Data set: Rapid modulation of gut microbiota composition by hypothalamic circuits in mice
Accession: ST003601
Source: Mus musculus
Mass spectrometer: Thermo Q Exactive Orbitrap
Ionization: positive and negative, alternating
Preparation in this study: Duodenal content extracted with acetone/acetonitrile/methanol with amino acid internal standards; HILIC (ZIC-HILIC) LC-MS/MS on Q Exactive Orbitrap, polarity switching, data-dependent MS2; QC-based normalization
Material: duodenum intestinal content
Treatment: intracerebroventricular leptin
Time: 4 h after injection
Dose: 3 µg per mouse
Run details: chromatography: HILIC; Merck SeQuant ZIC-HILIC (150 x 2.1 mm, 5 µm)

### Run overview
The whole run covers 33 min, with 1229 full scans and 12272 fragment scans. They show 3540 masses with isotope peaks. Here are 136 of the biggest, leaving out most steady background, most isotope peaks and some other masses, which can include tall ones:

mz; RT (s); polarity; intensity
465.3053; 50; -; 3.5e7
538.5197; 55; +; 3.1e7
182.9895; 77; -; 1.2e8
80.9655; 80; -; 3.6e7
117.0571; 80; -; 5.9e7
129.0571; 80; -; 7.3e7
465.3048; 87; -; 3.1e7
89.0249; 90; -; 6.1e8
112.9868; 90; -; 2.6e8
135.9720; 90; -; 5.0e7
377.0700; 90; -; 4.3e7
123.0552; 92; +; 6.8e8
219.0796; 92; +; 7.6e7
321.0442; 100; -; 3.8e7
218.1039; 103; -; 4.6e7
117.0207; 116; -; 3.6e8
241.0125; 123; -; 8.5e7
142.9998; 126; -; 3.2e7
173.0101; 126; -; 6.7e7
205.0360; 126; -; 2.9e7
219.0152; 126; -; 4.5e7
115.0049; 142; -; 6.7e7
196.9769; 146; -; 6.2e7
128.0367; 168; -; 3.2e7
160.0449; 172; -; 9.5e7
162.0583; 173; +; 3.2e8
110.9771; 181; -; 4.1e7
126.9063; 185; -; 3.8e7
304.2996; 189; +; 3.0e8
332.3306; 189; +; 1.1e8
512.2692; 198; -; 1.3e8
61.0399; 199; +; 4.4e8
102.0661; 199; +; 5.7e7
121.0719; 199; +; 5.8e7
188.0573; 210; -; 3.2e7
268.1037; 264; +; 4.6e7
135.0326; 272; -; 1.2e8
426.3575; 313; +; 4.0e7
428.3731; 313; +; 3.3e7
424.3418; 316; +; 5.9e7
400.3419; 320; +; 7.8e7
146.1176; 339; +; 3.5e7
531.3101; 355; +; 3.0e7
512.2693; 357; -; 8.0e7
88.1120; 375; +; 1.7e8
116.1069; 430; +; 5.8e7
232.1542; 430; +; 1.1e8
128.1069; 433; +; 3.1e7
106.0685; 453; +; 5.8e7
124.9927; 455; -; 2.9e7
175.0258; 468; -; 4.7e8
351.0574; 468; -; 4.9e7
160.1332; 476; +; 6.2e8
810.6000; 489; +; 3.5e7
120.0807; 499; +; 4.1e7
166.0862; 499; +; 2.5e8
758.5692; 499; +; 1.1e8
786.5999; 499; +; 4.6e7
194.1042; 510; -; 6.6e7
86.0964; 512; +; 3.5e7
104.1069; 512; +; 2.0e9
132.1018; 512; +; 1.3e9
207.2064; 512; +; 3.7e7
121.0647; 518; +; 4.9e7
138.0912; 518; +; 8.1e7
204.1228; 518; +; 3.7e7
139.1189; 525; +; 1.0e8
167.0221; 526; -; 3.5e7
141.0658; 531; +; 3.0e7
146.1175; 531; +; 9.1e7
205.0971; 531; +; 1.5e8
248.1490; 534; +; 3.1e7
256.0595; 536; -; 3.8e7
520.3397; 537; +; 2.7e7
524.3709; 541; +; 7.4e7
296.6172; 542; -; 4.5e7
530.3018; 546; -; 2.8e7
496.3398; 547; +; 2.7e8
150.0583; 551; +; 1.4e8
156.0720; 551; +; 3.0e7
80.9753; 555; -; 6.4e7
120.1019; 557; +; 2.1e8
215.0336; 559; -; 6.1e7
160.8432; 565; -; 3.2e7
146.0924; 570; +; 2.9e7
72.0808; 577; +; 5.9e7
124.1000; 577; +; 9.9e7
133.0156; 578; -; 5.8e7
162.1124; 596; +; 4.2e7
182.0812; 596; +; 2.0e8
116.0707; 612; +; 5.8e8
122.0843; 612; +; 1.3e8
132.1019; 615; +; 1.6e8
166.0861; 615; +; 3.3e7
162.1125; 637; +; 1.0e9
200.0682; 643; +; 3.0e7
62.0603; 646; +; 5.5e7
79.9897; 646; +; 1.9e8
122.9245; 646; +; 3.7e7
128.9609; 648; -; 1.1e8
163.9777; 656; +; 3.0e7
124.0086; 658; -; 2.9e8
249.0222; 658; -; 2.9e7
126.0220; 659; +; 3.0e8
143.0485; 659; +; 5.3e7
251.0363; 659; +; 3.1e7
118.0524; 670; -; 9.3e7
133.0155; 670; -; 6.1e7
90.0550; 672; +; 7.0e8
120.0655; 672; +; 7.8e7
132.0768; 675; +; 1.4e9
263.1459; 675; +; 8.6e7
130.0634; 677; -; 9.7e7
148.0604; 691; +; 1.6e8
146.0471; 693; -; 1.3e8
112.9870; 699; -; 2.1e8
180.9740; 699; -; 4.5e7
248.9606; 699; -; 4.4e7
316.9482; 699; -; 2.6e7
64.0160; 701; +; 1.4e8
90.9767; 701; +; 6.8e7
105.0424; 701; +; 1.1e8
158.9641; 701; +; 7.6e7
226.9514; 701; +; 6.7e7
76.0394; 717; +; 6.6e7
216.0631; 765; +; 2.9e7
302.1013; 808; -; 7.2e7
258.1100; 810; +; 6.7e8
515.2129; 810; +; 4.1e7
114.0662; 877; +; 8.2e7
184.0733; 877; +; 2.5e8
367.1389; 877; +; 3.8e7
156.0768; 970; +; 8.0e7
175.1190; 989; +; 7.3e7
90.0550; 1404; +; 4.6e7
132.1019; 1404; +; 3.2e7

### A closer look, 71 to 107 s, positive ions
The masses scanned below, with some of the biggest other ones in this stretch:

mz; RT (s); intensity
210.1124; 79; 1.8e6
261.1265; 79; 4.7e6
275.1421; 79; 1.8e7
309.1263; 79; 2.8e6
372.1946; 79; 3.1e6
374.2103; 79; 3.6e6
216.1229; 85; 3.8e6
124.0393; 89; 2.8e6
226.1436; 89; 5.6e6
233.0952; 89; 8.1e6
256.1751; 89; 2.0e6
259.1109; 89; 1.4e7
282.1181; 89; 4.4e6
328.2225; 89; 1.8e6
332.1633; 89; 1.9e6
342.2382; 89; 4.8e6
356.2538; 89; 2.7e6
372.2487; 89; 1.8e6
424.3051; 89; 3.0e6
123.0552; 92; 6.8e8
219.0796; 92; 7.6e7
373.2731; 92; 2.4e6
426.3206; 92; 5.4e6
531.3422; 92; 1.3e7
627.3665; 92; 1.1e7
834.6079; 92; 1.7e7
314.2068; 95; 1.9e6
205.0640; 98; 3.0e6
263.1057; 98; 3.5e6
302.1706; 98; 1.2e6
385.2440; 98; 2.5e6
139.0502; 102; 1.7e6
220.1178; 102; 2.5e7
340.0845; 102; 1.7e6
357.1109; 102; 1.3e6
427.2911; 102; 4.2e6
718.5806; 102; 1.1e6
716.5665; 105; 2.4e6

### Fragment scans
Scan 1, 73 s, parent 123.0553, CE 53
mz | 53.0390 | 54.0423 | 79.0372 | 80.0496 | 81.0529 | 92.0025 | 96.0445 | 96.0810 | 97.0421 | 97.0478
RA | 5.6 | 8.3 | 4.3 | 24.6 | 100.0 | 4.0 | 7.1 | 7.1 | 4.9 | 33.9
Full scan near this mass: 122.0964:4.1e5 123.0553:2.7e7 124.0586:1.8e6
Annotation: The ion is C6H7N2O+. Much of the strong signal is not assigned to this ion.

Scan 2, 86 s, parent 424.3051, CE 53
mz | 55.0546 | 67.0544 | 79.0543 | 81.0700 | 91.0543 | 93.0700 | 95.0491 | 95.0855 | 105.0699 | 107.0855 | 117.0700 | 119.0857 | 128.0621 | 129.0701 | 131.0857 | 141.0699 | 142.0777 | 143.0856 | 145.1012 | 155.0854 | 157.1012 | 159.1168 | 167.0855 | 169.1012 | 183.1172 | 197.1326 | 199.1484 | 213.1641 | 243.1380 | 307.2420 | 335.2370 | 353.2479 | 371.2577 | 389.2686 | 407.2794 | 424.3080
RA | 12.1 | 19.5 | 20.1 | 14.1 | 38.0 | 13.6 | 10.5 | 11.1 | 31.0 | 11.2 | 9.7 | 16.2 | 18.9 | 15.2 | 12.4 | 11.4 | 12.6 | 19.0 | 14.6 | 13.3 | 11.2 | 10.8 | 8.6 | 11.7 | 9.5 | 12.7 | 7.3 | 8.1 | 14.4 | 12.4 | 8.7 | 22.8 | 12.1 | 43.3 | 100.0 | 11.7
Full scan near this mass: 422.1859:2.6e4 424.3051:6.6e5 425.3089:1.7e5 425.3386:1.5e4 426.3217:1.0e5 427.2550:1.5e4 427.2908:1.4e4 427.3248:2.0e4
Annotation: C24H42NO5+; most likely C24H38O5 as [M+NH4]+. No structure assigned. Confidence 0.78.
Chance of each structure for C24H38O5 [M+NH4]+: 7-Ketodeoxycholic acid, CC(CCC(=O)O)C1CCC2C3C(=O)CC4CC(O)CCC4(C)C3CC(O)C12C (0.14); none of these (0.86)
Peaks: 55.0546 C4H7+; 67.0544 C5H7+; 79.0543 C6H7+; 81.0700 C6H9+; 91.0543 C7H7+; 93.0700 C7H9+; 95.0491 C6H7O+; 95.0855 C7H11+; 105.0699 C8H9+; 107.0855 C8H11+; 117.0700 C9H9+; 119.0857 C9H11+; 128.0621 C10H8+•; 129.0701 C10H9+; 131.0857 C10H11+; 141.0699 C11H9+; 142.0777 C11H10+•; 143.0856 C11H11+; 145.1012 C11H13+; 155.0854 C12H11+; 157.1012 C12H13+; 159.1168 C12H15+; 167.0855 C13H11+; 169.1012 C13H13+; 183.1172 C14H15+; 197.1326 C15H17+; 199.1484 C15H19+; 213.1641 C16H21+; 307.2420 C23H31+; 335.2370 C24H31O+; 353.2479 C24H33O2+; 371.2577 C24H35O3+ (2 H2O + NH3 lost); 389.2686 C24H37O4+ (H2O + NH3 lost); 407.2794 C24H39O5+ (NH3 lost); 424.3080 C24H42NO5+ (precursor)

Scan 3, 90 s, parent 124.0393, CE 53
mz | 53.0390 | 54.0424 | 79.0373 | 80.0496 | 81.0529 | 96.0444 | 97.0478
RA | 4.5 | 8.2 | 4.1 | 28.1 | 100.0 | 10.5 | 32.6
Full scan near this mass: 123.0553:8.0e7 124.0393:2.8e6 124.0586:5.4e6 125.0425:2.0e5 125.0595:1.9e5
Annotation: The ion is C6H6NO2+. The spectrum may be mixed.

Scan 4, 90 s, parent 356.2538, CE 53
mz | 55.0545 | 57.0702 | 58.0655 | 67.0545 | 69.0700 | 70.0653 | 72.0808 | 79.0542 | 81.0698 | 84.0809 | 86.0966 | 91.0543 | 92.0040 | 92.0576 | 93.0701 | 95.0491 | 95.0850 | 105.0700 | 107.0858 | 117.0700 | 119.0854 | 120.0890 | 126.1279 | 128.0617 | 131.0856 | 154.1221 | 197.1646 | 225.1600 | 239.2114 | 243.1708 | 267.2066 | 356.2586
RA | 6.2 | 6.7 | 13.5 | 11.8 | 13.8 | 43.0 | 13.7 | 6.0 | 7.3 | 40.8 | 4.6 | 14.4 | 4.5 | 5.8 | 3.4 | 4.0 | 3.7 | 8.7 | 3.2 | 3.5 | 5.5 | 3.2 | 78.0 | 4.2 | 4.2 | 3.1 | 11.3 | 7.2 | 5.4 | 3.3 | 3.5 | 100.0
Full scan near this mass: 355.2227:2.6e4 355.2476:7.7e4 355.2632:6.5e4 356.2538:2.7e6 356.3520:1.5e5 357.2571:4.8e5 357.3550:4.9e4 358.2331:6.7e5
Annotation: Ranked ion formulas (unconfirmed): C18H34N3O4+, score 0.58. The first would be C18H33N3O4 as [M+H]+. If C18H34N3O4+: peaks explained: 267.2066 C15H27N2O2+, 243.1708 C12H23N2O3+, 239.2114 C14H27N2O+, 225.1600 C12H21N2O2+, 197.1646 C11H21N2O+, 154.1221 C9H16NO+, 131.0856 C10H11+, 126.1279 C8H16N+, 119.0854 C9H11+, 117.0700 C9H9+, 107.0858 C8H11+, 105.0700 C8H9+, 95.0850 C7H11+, 95.0491 C6H7O+, 93.0701 C7H9+, 91.0543 C7H7+, 86.0966 C5H12N+, 84.0809 C5H10N+, 81.0698 C6H9+, 79.0542 C6H7+, 72.0808 C4H10N+, 70.0653 C4H8N+, 69.0700 C5H9+, 67.0545 C5H7+, 58.0655 C3H8N+, 57.0702 C4H9+, 55.0545 C4H7+. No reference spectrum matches.

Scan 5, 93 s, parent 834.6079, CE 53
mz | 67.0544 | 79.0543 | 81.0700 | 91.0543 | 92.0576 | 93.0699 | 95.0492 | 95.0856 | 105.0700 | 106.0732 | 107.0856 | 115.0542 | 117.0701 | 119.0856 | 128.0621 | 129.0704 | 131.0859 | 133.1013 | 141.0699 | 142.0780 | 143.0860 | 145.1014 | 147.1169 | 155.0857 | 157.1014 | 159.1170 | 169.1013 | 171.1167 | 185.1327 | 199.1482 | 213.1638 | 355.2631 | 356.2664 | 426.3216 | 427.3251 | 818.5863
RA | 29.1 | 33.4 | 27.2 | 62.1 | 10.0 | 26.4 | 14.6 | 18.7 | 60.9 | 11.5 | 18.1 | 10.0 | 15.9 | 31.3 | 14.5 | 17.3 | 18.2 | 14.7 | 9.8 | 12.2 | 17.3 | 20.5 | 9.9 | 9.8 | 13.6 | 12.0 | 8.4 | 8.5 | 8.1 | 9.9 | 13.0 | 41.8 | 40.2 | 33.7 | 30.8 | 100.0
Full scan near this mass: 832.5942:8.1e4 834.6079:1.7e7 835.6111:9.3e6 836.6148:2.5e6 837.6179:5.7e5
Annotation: The ion is C48H84NO10+. This ion alone may not settle the call. Confidence 0.95.
Peaks: 67.0544 C5H7+; 79.0543 C6H7+; 81.0700 C6H9+; 91.0543 C7H7+; 93.0699 C7H9+; 95.0492 C6H7O+; 95.0856 C7H11+; 105.0700 C8H9+; 107.0856 C8H11+; 115.0542 C9H7+; 117.0701 C9H9+; 119.0856 C9H11+; 128.0621 C10H8+•; 129.0704 C10H9+; 131.0859 C10H11+; 133.1013 C10H13+; 141.0699 C11H9+; 142.0780 C11H10+•; 143.0860 C11H11+; 145.1014 C11H13+; 147.1169 C11H15+; 155.0857 C12H11+; 157.1014 C12H13+; 159.1170 C12H15+; 169.1013 C13H13+; 171.1167 C13H15+; 185.1327 C14H17+; 199.1482 C15H19+; 213.1638 C16H21+; 355.2631 C24H35O2+; 426.3216 C24H44NO5+; 427.3251 C31H41N+•

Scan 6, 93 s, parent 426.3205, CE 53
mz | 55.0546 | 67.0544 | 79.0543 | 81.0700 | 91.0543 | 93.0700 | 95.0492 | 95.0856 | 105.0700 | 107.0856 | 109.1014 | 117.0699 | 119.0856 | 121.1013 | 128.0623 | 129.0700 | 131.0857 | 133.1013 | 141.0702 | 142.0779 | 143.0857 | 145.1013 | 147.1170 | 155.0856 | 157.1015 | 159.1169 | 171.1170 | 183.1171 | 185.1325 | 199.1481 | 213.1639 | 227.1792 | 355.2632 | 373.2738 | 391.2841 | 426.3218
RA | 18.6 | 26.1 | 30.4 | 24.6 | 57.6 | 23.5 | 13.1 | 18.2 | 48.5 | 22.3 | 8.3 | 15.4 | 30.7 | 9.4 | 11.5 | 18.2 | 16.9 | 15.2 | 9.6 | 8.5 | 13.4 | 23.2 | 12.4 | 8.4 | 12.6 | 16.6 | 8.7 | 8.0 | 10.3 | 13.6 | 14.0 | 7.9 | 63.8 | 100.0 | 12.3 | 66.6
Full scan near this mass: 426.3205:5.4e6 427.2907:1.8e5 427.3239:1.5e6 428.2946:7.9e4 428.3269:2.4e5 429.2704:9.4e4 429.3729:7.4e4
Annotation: Appears at about the same time as scan 5, which has this ion among its fragments, so it may be a piece formed before the scan. Going by this scan only: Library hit: cholic acid; C24H40O5; [M+NH4]+; CC(CCC(=O)O)C1CCC2C3C(O)CC4CC(O)CCC4(C)C3CC(O)C12C.
Peaks: 55.0546 C4H7+; 67.0544 C5H7+; 79.0543 C6H7+; 81.0700 C6H9+; 91.0543 C7H7+; 93.0700 C7H9+; 95.0856 C7H11+; 105.0700 C8H9+; 107.0856 C8H11+; 109.1014 C8H13+; 117.0699 C9H9+; 119.0856 C9H11+; 121.1013 C9H13+; 131.0857 C10H11+; 133.1013 C10H13+; 143.0857 C11H11+; 145.1013 C11H13+; 147.1170 C11H15+; 157.1015 C12H13+; 159.1169 C12H15+; 171.1170 C13H15+; 183.1171 C14H15+; 185.1325 C14H17+; 199.1481 C15H19+; 213.1639 C16H21+; 227.1792 C17H23+; 355.2632 C24H35O2+; 373.2738 C24H37O3+ (2 H2O + NH3 lost); 391.2841 C24H39O4+ (H2O + NH3 lost); 426.3218 C24H44NO5+ (precursor)

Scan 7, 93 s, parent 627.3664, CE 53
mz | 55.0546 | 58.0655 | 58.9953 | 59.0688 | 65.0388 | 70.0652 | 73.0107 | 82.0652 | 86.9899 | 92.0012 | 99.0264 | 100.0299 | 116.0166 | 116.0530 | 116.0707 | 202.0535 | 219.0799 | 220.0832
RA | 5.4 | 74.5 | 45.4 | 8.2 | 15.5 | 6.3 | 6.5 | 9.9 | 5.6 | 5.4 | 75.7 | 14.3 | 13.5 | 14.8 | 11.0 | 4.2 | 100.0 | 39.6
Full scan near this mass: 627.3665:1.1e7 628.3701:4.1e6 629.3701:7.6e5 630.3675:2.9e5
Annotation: Low-mass fragments fit 116.0707 C5H10NO2+, 82.0652 C5H8N+, 70.0652 C4H8N+, 65.0388 C5H5+, 58.0655 C3H8N+, 55.0546 C4H7+. No formula scored well. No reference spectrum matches.

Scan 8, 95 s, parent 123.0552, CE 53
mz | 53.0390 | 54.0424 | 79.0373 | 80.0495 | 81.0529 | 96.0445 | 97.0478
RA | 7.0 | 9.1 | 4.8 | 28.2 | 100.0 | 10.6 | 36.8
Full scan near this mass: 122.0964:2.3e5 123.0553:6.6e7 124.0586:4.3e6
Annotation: The ion is C6H7N2O+. Much of the strong signal is not assigned to this ion.

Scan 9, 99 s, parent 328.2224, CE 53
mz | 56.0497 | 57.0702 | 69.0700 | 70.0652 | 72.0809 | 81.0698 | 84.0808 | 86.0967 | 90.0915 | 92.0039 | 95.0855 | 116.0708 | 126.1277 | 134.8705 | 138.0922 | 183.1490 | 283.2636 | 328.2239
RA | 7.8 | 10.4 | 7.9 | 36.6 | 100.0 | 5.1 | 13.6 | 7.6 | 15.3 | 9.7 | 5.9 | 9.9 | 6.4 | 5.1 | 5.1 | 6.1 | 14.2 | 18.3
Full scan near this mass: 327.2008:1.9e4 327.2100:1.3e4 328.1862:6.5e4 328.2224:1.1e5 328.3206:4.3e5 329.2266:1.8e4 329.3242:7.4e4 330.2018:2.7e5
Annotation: Ion formula probably C16H30N3O4+. Confidence 0.52. The spectrum may be mixed.
Peaks: 56.0497 C3H6N+; 57.0702 C4H9+; 69.0700 C5H9+; 70.0652 C4H8N+; 72.0809 C4H10N+; 81.0698 C6H9+; 84.0808 C5H10N+; 86.0967 C5H12N+; 90.0915 C4H12NO+; 95.0855 C7H11+; 116.0708 C5H10NO2+; 126.1277 C8H16N+; 138.0922 C8H12NO+; 183.1490 C10H19N2O+; 328.2239 C16H30N3O4+ (precursor)

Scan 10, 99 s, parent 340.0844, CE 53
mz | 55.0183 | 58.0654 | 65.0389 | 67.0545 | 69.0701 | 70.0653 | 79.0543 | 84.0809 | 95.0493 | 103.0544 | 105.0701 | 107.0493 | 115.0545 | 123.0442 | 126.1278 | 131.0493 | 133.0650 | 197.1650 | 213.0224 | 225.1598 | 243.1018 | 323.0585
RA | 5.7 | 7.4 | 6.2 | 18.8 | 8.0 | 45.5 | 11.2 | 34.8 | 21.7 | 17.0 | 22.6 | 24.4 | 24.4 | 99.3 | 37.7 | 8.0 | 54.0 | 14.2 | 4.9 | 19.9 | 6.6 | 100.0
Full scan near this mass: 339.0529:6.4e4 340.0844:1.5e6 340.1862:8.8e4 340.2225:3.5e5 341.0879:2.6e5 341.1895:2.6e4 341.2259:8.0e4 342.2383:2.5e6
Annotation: The ion is C15H18NO6S+. Confidence 0.95.
Peaks: 55.0183 C3H3O+; 65.0389 C5H5+; 67.0545 C5H7+; 69.0701 C5H9+; 79.0543 C6H7+; 95.0493 C6H7O+; 103.0544 C8H7+; 105.0701 C8H9+; 107.0493 C7H7O+; 115.0545 C9H7+; 123.0442 C7H7O2+; 131.0493 C9H7O+; 133.0650 C9H9O+; 213.0224 C9H9O4S+; 243.1018 C15H15O3+ (H3NO3S lost); 323.0585 C15H15O6S+ (NH3 lost)

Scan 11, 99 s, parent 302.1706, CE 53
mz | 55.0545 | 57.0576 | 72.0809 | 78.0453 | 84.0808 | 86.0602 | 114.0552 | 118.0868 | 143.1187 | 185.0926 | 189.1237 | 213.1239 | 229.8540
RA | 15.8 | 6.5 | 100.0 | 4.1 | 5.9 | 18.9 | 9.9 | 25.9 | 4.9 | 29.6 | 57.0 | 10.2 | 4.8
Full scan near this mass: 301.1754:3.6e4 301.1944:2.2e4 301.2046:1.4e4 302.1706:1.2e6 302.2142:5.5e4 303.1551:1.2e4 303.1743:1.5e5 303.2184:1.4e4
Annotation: C13H24N3O5+; most likely C13H23N3O5 as [M+H]+. No structure assigned. Confidence 0.96.
Chance of each structure for C13H23N3O5 [M+H]+: CC(=O)NC(C)C(=O)NC(C)C(=O)NC(C(=O)O)C(C)C (in silico) (0.14); none of these (0.86)
Peaks: 55.0545 C4H7+; 72.0809 C4H10N+; 84.0808 C5H10N+; 86.0602 C4H8NO+; 114.0552 C5H8NO2+; 118.0868 C5H12NO2+; 143.1187 C7H15N2O+; 185.0926 C8H13N2O3+; 189.1237 C8H17N2O3+; 213.1239 C10H17N2O3+ (C3H7NO2 lost)

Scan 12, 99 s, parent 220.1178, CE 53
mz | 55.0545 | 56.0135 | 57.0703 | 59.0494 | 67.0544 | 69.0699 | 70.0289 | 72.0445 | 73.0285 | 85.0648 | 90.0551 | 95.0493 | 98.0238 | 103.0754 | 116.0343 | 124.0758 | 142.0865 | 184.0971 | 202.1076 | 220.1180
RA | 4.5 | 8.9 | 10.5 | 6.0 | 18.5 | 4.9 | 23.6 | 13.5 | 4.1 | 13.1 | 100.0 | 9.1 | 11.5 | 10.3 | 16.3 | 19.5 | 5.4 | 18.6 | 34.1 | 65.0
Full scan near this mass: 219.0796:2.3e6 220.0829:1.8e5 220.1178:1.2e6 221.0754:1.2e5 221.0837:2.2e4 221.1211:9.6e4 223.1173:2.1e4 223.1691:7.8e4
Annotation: C9H17NO5, seen as [M+H]+. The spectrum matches pantothenic acid, CC(C)(CO)C(O)C(=O)NCCC(=O)O (MSI level 2).
Peaks: 57.0703 C4H9+; 59.0494 C3H7O+; 67.0544 C5H7+; 69.0699 C5H9+; 70.0289 C3H4NO+; 72.0445 C3H6NO+; 73.0285 C3H5O2+; 85.0648 C5H9O+; 90.0551 C3H8NO2+; 95.0493 C6H7O+; 98.0238 C4H4NO2+; 103.0754 C5H11O2+ (piece *C(O)C(C)(C)CO); 116.0343 C4H6NO3+ (piece *C(=O)NCCC(=O)O); 124.0758 C7H10NO+; 142.0865 C7H12NO2+ (C2H6O3 lost); 184.0971 C9H14NO3+ (2 H2O lost); 202.1076 C9H16NO4+ (H2O lost); 220.1180 C9H18NO5+ (precursor)

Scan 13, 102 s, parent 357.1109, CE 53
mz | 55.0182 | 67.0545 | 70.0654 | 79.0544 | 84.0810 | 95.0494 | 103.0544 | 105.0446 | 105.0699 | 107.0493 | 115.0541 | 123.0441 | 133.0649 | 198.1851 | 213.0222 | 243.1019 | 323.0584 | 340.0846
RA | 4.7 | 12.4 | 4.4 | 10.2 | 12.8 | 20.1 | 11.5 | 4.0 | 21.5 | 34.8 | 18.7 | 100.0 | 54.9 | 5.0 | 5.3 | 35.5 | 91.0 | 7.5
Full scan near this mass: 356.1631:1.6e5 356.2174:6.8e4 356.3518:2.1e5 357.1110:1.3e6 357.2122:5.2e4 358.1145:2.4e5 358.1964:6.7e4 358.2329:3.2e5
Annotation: The ion is C15H21N2O6S+. This ion alone may not settle the call. Confidence 0.93.
Peaks: 55.0182 C3H3O+; 67.0545 C5H7+; 70.0654 C4H8N+; 79.0544 C6H7+; 84.0810 C5H10N+; 95.0494 C6H7O+; 103.0544 C8H7+; 105.0446 C6H5N2+; 105.0699 C8H9+; 107.0493 C7H7O+; 115.0541 C9H7+; 123.0441 C7H7O2+; 133.0649 C9H9O+; 213.0222 C9H9O4S+; 340.0846 C15H18NO6S+ (NH3 lost)

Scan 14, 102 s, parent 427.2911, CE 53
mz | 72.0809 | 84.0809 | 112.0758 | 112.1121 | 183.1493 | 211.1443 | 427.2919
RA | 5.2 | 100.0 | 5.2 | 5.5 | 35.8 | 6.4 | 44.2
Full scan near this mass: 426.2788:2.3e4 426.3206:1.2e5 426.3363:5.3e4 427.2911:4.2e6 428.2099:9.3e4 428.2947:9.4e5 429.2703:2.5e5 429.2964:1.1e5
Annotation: Formula only (level 4): C21H38N4O5, [M+H]+.
Peaks: 72.0809 C4H10N+; 84.0809 C5H10N+; 112.0758 C6H10NO+; 112.1121 C7H14N+; 183.1493 C10H19N2O+; 211.1443 C11H19N2O2+; 427.2919 C21H39N4O5+ (precursor)

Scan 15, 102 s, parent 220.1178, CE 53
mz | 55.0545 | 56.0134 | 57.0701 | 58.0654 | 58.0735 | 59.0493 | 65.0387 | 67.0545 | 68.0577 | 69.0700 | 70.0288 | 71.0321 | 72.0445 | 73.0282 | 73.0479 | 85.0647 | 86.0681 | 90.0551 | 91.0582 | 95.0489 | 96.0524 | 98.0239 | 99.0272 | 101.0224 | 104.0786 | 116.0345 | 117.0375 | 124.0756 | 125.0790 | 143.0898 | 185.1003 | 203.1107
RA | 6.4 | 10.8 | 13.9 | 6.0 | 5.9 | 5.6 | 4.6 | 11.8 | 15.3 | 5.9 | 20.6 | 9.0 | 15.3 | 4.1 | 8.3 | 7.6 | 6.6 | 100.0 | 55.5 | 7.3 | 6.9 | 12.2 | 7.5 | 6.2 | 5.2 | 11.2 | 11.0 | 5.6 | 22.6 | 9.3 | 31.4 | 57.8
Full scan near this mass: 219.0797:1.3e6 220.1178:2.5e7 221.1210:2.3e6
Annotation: [M+H]+ of C9H17NO5, probably pantothenic acid, CC(C)(CO)C(O)C(=O)NCCC(=O)O. Confidence 0.80.
Chance of each structure for C9H17NO5 [M+H]+: pantothenic acid, CC(C)(CO)C(O)C(=O)NCCC(=O)O (0.80); 3-[(2,4-dihydroxy-4-methylpentanoyl)amino]propanoic acid, CC(C)(O)CC(O)C(=O)NCCC(=O)O (0.03); none of these (0.17)
Peaks: 55.0545 C4H7+; 56.0134 C2H2NO+; 57.0701 C4H9+; 58.0654 C3H8N+; 59.0493 C3H7O+; 65.0387 C5H5+; 67.0545 C5H7+; 69.0700 C5H9+; 70.0288 C3H4NO+; 72.0445 C3H6NO+; 73.0282 C3H5O2+; 85.0647 C5H9O+; 90.0551 C3H8NO2+; 95.0489 C6H7O+; 98.0239 C4H4NO2+; 116.0345 C4H6NO3+ (piece *C(=O)NCCC(=O)O); 124.0756 C7H10NO+

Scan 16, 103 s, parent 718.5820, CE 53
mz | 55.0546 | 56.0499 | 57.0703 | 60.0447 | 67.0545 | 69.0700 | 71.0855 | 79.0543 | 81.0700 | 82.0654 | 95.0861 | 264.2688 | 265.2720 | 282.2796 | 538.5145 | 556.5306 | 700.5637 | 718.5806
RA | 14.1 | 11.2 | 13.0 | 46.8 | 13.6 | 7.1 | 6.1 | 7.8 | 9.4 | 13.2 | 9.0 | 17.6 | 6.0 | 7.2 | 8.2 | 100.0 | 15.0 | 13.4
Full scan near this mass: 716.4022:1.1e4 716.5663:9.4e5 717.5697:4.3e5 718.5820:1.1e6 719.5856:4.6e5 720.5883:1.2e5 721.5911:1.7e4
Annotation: Probably HexCer 34:0;O3, C40H79NO9, as [M+H]+. Confidence 0.85.
Peaks: 55.0546 C4H7+; 56.0499 C3H6N+; 57.0703 C4H9+; 60.0447 C2H6NO+; 67.0545 C5H7+; 69.0700 C5H9+; 71.0855 C5H11+; 79.0543 C6H7+; 81.0700 C6H9+; 82.0654 C5H8N+; 95.0861 C7H11+; 264.2688 C18H34N+; 282.2796 C18H36NO+; 556.5306 C34H70NO4+; 718.5806 C40H80NO9+ (precursor)

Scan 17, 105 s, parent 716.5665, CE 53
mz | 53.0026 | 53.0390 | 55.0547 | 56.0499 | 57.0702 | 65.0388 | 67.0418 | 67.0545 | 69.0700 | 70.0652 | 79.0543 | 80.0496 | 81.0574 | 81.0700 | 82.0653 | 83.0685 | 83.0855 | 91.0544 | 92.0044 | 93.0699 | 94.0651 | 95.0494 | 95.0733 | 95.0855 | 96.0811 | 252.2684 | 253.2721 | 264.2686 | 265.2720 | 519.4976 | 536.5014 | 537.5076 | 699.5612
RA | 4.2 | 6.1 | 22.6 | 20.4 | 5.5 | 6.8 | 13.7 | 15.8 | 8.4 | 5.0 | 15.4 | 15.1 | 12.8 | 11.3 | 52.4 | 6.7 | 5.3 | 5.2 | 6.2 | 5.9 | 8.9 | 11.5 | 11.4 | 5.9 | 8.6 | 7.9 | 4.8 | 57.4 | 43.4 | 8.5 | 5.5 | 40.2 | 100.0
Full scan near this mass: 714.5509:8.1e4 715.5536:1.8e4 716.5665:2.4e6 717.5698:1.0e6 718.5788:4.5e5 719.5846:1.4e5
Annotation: Ion formula probably C40H78NO9+. Confidence 0.84.
Peaks: 53.0026 C3HO+; 53.0390 C4H5+; 55.0547 C4H7+; 56.0499 C3H6N+; 57.0702 C4H9+; 65.0388 C5H5+; 67.0545 C5H7+; 69.0700 C5H9+; 70.0652 C4H8N+; 79.0543 C6H7+; 80.0496 C5H6N+; 81.0700 C6H9+; 82.0653 C5H8N+; 83.0855 C6H11+; 91.0544 C7H7+; 93.0699 C7H9+; 94.0651 C6H8N+; 95.0494 C6H7O+; 95.0855 C7H11+; 96.0811 C6H10N+; 252.2684 C17H34N+; 264.2686 C18H34N+

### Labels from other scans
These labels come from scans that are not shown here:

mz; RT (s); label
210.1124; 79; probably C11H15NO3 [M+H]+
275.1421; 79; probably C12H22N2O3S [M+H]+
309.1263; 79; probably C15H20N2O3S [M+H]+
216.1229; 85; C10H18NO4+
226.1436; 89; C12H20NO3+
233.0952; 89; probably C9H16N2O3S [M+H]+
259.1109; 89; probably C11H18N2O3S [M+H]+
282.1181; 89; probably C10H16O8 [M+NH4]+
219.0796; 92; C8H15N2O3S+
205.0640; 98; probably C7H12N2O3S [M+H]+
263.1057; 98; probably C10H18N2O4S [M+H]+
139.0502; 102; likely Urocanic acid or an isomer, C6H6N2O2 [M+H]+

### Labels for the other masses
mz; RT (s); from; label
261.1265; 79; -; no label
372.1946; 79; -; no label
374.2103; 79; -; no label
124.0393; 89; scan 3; probably C6H6NO2+ (the spectrum may be mixed)
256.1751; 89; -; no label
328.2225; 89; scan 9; tentatively C16H30N3O4+ (the spectrum may be mixed)
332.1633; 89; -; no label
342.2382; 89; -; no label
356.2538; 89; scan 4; no label
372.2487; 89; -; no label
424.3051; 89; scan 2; probably C24H38O5 [M+NH4]+
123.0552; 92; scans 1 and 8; probably C6H7N2O+ (the spectrum may be mixed)
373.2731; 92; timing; probably [M+H-2H2O]+ of the molecule that gives 426.3206 (putatively cholic acid)
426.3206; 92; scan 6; putatively cholic acid, C24H40O5 [M+NH4]+
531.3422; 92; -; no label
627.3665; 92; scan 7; no label
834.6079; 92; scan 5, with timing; probably [2M+NH4]+ of the molecule that gives 426.3206 (putatively cholic acid)
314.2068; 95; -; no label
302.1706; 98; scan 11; probably C13H23N3O5 [M+H]+
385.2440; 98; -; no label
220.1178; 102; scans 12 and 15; putatively pantothenic acid, C9H17NO5 [M+H]+
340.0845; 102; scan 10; C15H18NO6S+
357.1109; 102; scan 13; probably C15H21N2O6S+
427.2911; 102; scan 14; probably C21H38N4O5 [M+H]+
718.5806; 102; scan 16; likely HexCer 34:0;O3, C40H79NO9 [M+H]+
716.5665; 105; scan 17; tentatively C40H78NO9+

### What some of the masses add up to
- At 92 s, 3 masses probably come from one molecule, putatively cholic acid (C24H40O5): 426.3206 [M+NH4]+, 373.2731 [M+H-2H2O]+ and 834.6079 [2M+NH4]+.